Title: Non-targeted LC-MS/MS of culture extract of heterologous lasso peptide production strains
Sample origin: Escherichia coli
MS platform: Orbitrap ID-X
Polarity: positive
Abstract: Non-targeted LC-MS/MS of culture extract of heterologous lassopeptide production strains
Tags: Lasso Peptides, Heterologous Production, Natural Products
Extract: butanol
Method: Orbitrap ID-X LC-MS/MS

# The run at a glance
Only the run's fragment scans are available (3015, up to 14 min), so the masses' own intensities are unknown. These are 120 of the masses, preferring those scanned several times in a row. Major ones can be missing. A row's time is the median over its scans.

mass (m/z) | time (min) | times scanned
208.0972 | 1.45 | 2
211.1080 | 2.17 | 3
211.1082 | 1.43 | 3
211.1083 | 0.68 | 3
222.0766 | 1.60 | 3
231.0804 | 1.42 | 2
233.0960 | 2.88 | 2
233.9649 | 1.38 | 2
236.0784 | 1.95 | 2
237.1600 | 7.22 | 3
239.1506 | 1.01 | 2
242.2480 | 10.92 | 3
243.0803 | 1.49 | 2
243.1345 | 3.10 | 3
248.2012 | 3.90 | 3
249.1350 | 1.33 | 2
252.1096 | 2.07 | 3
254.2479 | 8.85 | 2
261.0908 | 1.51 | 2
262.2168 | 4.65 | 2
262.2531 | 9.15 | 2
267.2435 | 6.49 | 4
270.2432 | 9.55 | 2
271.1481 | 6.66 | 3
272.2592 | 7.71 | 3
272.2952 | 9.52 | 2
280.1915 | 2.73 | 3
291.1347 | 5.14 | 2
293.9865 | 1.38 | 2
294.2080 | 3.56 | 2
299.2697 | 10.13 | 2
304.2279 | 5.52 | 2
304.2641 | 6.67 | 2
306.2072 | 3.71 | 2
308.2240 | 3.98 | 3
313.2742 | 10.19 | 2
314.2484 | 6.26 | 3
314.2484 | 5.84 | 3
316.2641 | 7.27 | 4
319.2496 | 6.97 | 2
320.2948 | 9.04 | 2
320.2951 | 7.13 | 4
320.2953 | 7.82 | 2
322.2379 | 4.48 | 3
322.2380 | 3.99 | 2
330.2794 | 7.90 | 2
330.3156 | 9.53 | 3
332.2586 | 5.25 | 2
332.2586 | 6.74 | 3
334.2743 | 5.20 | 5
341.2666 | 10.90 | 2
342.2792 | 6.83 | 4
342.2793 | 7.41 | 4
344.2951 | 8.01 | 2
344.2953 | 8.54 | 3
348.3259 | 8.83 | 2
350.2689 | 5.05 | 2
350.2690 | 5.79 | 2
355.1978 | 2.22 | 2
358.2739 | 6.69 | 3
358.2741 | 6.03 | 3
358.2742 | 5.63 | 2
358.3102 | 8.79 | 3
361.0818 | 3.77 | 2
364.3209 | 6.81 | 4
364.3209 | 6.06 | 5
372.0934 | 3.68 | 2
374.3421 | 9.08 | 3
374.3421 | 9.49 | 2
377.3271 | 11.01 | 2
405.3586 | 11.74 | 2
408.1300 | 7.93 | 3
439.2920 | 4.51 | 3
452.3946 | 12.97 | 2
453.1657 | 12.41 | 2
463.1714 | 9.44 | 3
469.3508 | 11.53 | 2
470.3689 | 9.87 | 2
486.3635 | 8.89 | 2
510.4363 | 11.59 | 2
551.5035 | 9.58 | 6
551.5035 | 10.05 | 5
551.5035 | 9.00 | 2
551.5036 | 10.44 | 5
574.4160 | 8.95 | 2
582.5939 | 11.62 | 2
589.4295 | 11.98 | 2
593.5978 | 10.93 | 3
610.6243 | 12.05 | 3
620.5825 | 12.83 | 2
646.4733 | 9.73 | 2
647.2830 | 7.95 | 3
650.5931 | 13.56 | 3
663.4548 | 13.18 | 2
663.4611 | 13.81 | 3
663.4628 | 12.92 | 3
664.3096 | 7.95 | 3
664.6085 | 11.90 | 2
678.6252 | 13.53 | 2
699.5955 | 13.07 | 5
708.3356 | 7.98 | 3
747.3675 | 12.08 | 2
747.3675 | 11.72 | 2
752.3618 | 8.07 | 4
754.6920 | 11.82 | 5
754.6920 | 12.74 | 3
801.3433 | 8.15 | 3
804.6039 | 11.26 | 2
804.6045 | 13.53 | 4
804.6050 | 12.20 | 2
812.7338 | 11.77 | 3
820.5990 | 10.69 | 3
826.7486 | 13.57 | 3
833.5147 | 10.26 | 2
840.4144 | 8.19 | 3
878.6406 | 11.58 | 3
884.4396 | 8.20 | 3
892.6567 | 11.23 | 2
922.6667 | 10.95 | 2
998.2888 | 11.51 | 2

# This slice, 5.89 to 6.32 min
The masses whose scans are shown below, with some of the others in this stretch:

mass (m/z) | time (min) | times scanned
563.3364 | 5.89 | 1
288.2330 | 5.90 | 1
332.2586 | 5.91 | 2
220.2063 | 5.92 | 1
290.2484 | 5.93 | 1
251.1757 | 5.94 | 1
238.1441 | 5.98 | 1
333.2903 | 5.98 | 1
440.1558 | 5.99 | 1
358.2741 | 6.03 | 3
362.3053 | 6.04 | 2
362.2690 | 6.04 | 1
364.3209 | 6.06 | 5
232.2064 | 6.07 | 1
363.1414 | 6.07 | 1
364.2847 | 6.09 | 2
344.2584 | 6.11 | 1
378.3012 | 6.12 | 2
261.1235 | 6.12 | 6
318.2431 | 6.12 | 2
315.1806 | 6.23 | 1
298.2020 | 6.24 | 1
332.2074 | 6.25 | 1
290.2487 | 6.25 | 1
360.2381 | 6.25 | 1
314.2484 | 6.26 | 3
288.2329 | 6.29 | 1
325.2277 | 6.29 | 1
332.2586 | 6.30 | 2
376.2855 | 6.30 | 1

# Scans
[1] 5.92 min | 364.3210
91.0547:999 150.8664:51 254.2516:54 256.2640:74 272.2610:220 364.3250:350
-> [M]+ of C23H42NO2; a weak lead is benzoxonium chloride, CCCCCCCCCCCC[N+](CCO)(CCO)Cc1ccccc1 or something close to it.
Annotated peaks: 91.0547 C7H7+; 256.2640 C16H34NO+ (loss of C7H8O)

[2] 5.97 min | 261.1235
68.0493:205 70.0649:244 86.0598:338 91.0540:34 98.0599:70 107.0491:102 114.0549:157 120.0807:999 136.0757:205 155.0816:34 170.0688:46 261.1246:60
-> C14H17N2O3+; most likely C14H16N2O3 as [M+H]+. No structure assigned.
Annotated peaks: 68.0493 C4H6N+ (loss of C10H11NO3); 70.0649 C4H8N+ (loss of C10H9NO3); 86.0598 C4H8NO+ (loss of C10H9NO2); 98.0599 C5H8NO+ (loss of C9H9NO2); 107.0491 C7H7O+ (loss of C7H10N2O2); 114.0549 C5H8NO2+ (loss of C9H9NO); 120.0807 C8H10N+ (loss of C6H7NO3); 136.0757 C8H10NO+ (loss of C6H7NO2); 261.1246 precursor

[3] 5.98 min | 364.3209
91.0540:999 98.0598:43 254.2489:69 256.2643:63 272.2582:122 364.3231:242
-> [M]+ of C23H42NO2; a weak lead is benzoxonium chloride, CCCCCCCCCCCC[N+](CCO)(CCO)Cc1ccccc1 or something close to it.
Annotated peaks: 91.0540 C7H7+; 98.0598 C5H8NO+; 272.2582 C16H34NO2+ (loss of C7H8); 364.3231 precursor

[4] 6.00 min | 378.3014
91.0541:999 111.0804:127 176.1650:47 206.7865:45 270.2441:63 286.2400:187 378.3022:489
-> Ion formula C23H40NO3+; adduct and structure open.
Annotated peaks: 91.0541 C7H7+; 111.0804 C7H11O+; 176.1650 C9H22NO2+; 378.3022 precursor

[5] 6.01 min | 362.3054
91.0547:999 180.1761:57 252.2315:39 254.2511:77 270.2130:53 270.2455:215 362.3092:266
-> Ion formula C23H40NO2+; adduct and structure open. A better scan would help confirm this.
Annotated peaks: 91.0547 C7H7+; 362.3092 precursor

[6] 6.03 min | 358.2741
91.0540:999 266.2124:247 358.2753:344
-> Tentative composition C23H36NO2+.
Annotated peaks: 91.0540 C7H7+; 358.2753 precursor

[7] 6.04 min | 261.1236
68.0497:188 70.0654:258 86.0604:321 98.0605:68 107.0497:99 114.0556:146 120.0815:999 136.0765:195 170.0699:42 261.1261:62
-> Likely cyclo(tyrosyl-prolyl), O=C1NC(Cc2ccc(O)cc2)C(=O)N2CCCC12 or a close isomer (C14H16N2O3, [M+H]+). A better scan would help confirm this.
Annotated peaks: 68.0497 C4H6N+ (loss of C10H11NO3); 70.0654 C4H8N+ (loss of C10H9NO3); 86.0604 C4H8NO+ (loss of C10H9NO2); 98.0605 C5H8NO+ (loss of C9H9NO2); 107.0497 C7H7O+ (loss of C7H10N2O2); 114.0556 C5H8NO2+ (loss of C9H9NO); 120.0815 C8H10N+ (loss of C6H7NO3); 136.0765 C8H10NO+ (loss of C6H7NO2); 261.1261 precursor

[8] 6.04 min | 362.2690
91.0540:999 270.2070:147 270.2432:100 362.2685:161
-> Tentative composition C22H36NO3+.
Annotated peaks: 91.0540 C7H7+; 270.2070 C15H28NO3+ (loss of C7H8); 270.2432 C16H32NO2+ (loss of C6H4O); 362.2685 precursor

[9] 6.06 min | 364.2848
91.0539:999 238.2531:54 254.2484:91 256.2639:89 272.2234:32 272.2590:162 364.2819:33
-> C22H38NO3+; most likely C22H38NO3 as [M]+. No structure assigned.
Possible structures for C22H38NO3 [M]+ (probability): 15% C[N+](C)(CCCCCCCCCCCC(O)C(=O)O)Cc1ccccc1 (in silico); 85% something else
Annotated peaks: 91.0539 C7H7+; 238.2531 C16H32N+ (loss of C6H6O3); 254.2484 C16H32NO+ (loss of C6H6O2); 256.2639 C16H34NO+ (loss of C6H4O2); 272.2590 C16H34NO2+ (loss of C6H4O); 364.2819 precursor

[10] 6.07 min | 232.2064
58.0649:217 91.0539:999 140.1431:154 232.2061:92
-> Ion formula C16H26N+; adduct and structure open.
Annotated peaks: 58.0649 C3H8N+ (loss of C13H18); 91.0539 C7H7+ (loss of C9H19N); 140.1431 C9H18N+ (loss of C7H8); 232.2061 precursor

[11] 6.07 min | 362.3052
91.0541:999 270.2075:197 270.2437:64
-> Ion formula C23H40NO2+; adduct and structure open. A better scan would help confirm this.
Annotated peaks: 91.0541 C7H7+

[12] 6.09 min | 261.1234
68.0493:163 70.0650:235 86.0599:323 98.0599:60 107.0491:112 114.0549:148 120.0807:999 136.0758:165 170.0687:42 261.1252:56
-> C14H17N2O3+; most likely C14H16N2O3 as [M+H]+. No structure assigned. Class: Carboxylic acids and derivatives.
Annotated peaks: 68.0493 C4H6N+ (loss of C10H11NO3); 70.0650 C4H8N+ (loss of C10H9NO3); 86.0599 C4H8NO+ (loss of C10H9NO2); 98.0599 C5H8NO+ (loss of C9H9NO2); 107.0491 C7H7O+ (loss of C7H10N2O2); 114.0549 C5H8NO2+ (loss of C9H9NO); 120.0807 C8H10N+ (loss of C6H7NO3); 136.0758 C8H10NO+ (loss of C6H7NO2); 261.1252 precursor

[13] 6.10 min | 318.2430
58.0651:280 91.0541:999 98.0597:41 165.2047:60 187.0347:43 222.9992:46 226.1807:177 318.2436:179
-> Ion formula C20H32NO2+; adduct and structure open.
Annotated peaks: 58.0651 C3H8N+; 91.0541 C7H7+; 98.0597 C5H8NO+; 226.1807 C13H24NO2+ (loss of C7H8); 318.2436 precursor

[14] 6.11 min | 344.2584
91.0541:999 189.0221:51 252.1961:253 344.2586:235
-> Ion formula C22H34NO2+; adduct and structure open.
Annotated peaks: 91.0541 C7H7+; 252.1961 C15H26NO2+ (loss of C7H8); 344.2586 precursor

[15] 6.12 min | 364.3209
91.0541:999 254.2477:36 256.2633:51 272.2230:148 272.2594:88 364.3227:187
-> [M]+ of C23H42NO2; a weak lead is benzoxonium chloride, CCCCCCCCCCCC[N+](CCO)(CCO)Cc1ccccc1 or something close to it.
Annotated peaks: 91.0541 C7H7+; 256.2633 C16H34NO+ (loss of C7H8O); 364.3227 precursor

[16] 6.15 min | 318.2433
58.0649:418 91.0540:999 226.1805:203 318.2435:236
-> Ion formula C20H32NO2+; adduct and structure open.
Annotated peaks: 58.0649 C3H8N+; 91.0540 C7H7+; 226.1805 C13H24NO2+ (loss of C7H8); 318.2435 precursor

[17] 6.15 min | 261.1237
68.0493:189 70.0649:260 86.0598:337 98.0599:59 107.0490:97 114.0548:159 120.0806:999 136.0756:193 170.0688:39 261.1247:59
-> C14H17N2O3+; most likely C14H16N2O3 as [M+H]+. No structure assigned.
Annotated peaks: 68.0493 C4H6N+ (loss of C10H11NO3); 70.0649 C4H8N+ (loss of C10H9NO3); 86.0598 C4H8NO+ (loss of C10H9NO2); 98.0599 C5H8NO+ (loss of C9H9NO2); 107.0490 C7H7O+ (loss of C7H10N2O2); 114.0548 C5H8NO2+ (loss of C9H9NO); 120.0806 C8H10N+ (loss of C6H7NO3); 136.0756 C8H10NO+ (loss of C6H7NO2); 261.1247 precursor

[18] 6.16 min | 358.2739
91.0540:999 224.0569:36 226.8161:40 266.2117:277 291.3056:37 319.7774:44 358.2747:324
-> Ion formula C23H36NO2+; adduct and structure open.
Possible structures for C23H35NO2 [M+H]+ (probability): 20% CCCCC(C)C=C1CN2CCCC2C(C)(OCc2ccccc2)C1O; 80% something else
Annotated peaks: 91.0540 C7H7+; 266.2117 C16H28NO2+ (loss of C7H8); 358.2747 precursor

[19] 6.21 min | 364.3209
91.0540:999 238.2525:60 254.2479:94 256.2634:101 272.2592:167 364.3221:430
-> [M]+ of C23H42NO2; a weak lead is benzoxonium chloride, CCCCCCCCCCCC[N+](CCO)(CCO)Cc1ccccc1 or something close to it.
Annotated peaks: 91.0540 C7H7+; 238.2525 C16H32N+ (loss of C7H10O2); 254.2479 C16H32NO+ (loss of C7H10O); 256.2634 C16H34NO+ (loss of C7H8O); 364.3221 precursor

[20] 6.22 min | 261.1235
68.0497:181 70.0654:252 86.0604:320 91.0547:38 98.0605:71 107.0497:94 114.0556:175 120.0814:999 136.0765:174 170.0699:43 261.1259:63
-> C14H17N2O3+; most likely C14H16N2O3 as [M+H]+. No structure assigned.
Annotated peaks: 68.0497 C4H6N+ (loss of C10H11NO3); 70.0654 C4H8N+ (loss of C10H9NO3); 86.0604 C4H8NO+ (loss of C10H9NO2); 98.0605 C5H8NO+ (loss of C9H9NO2); 107.0497 C7H7O+ (loss of C7H10N2O2); 114.0556 C5H8NO2+ (loss of C9H9NO); 120.0814 C8H10N+ (loss of C6H7NO3); 136.0765 C8H10NO+ (loss of C6H7NO2); 261.1259 precursor

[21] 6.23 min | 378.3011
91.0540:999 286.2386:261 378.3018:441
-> Ion formula C23H40NO3+; adduct and structure open.
Annotated peaks: 91.0540 C7H7+; 378.3018 precursor

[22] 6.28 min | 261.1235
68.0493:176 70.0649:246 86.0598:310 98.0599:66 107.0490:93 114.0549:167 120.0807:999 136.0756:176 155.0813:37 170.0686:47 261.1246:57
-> C14H17N2O3+; most likely C14H16N2O3 as [M+H]+. No structure assigned.
Annotated peaks: 68.0493 C4H6N+ (loss of C10H11NO3); 70.0649 C4H8N+ (loss of C10H9NO3); 86.0598 C4H8NO+ (loss of C10H9NO2); 98.0599 C5H8NO+ (loss of C9H9NO2); 107.0490 C7H7O+ (loss of C7H10N2O2); 114.0549 C5H8NO2+ (loss of C9H9NO); 120.0807 C8H10N+ (loss of C6H7NO3); 136.0756 C8H10NO+ (loss of C6H7NO2); 261.1246 precursor

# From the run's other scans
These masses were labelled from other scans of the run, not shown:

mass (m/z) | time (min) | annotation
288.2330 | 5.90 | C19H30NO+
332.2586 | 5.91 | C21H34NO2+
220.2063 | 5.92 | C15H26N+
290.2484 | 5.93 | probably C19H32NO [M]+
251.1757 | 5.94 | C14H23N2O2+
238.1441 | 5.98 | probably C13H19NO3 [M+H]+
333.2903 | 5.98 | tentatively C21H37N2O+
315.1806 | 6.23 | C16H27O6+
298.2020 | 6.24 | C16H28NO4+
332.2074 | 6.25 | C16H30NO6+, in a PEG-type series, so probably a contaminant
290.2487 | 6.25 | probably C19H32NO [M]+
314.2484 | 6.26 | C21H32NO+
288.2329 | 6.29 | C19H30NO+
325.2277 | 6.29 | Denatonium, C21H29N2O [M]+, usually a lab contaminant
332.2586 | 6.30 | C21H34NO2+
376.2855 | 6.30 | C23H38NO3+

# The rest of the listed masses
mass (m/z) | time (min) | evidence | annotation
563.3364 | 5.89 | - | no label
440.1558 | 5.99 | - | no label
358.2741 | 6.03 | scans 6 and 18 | tentatively C23H36NO2+
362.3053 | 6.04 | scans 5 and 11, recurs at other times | probably C23H40NO2+ (perhaps background, or a peak's tail)
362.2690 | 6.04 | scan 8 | tentatively C22H36NO3+
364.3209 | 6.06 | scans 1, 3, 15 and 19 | tentatively benzoxonium chloride or an isomer, C23H42NO2 [M]+, usually a lab contaminant
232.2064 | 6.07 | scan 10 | C16H26N+
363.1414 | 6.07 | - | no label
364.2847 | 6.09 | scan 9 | probably C22H38NO3 [M]+
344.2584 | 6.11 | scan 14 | C22H34NO2+
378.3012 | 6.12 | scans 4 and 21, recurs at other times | C23H40NO3+ (perhaps background, or a peak's tail)
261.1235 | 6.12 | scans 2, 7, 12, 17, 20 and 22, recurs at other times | likely cyclo(tyrosyl-prolyl) or an isomer, C14H16N2O3 [M+H]+ (perhaps background, or a peak's tail)
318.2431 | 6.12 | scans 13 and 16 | C20H32NO2+
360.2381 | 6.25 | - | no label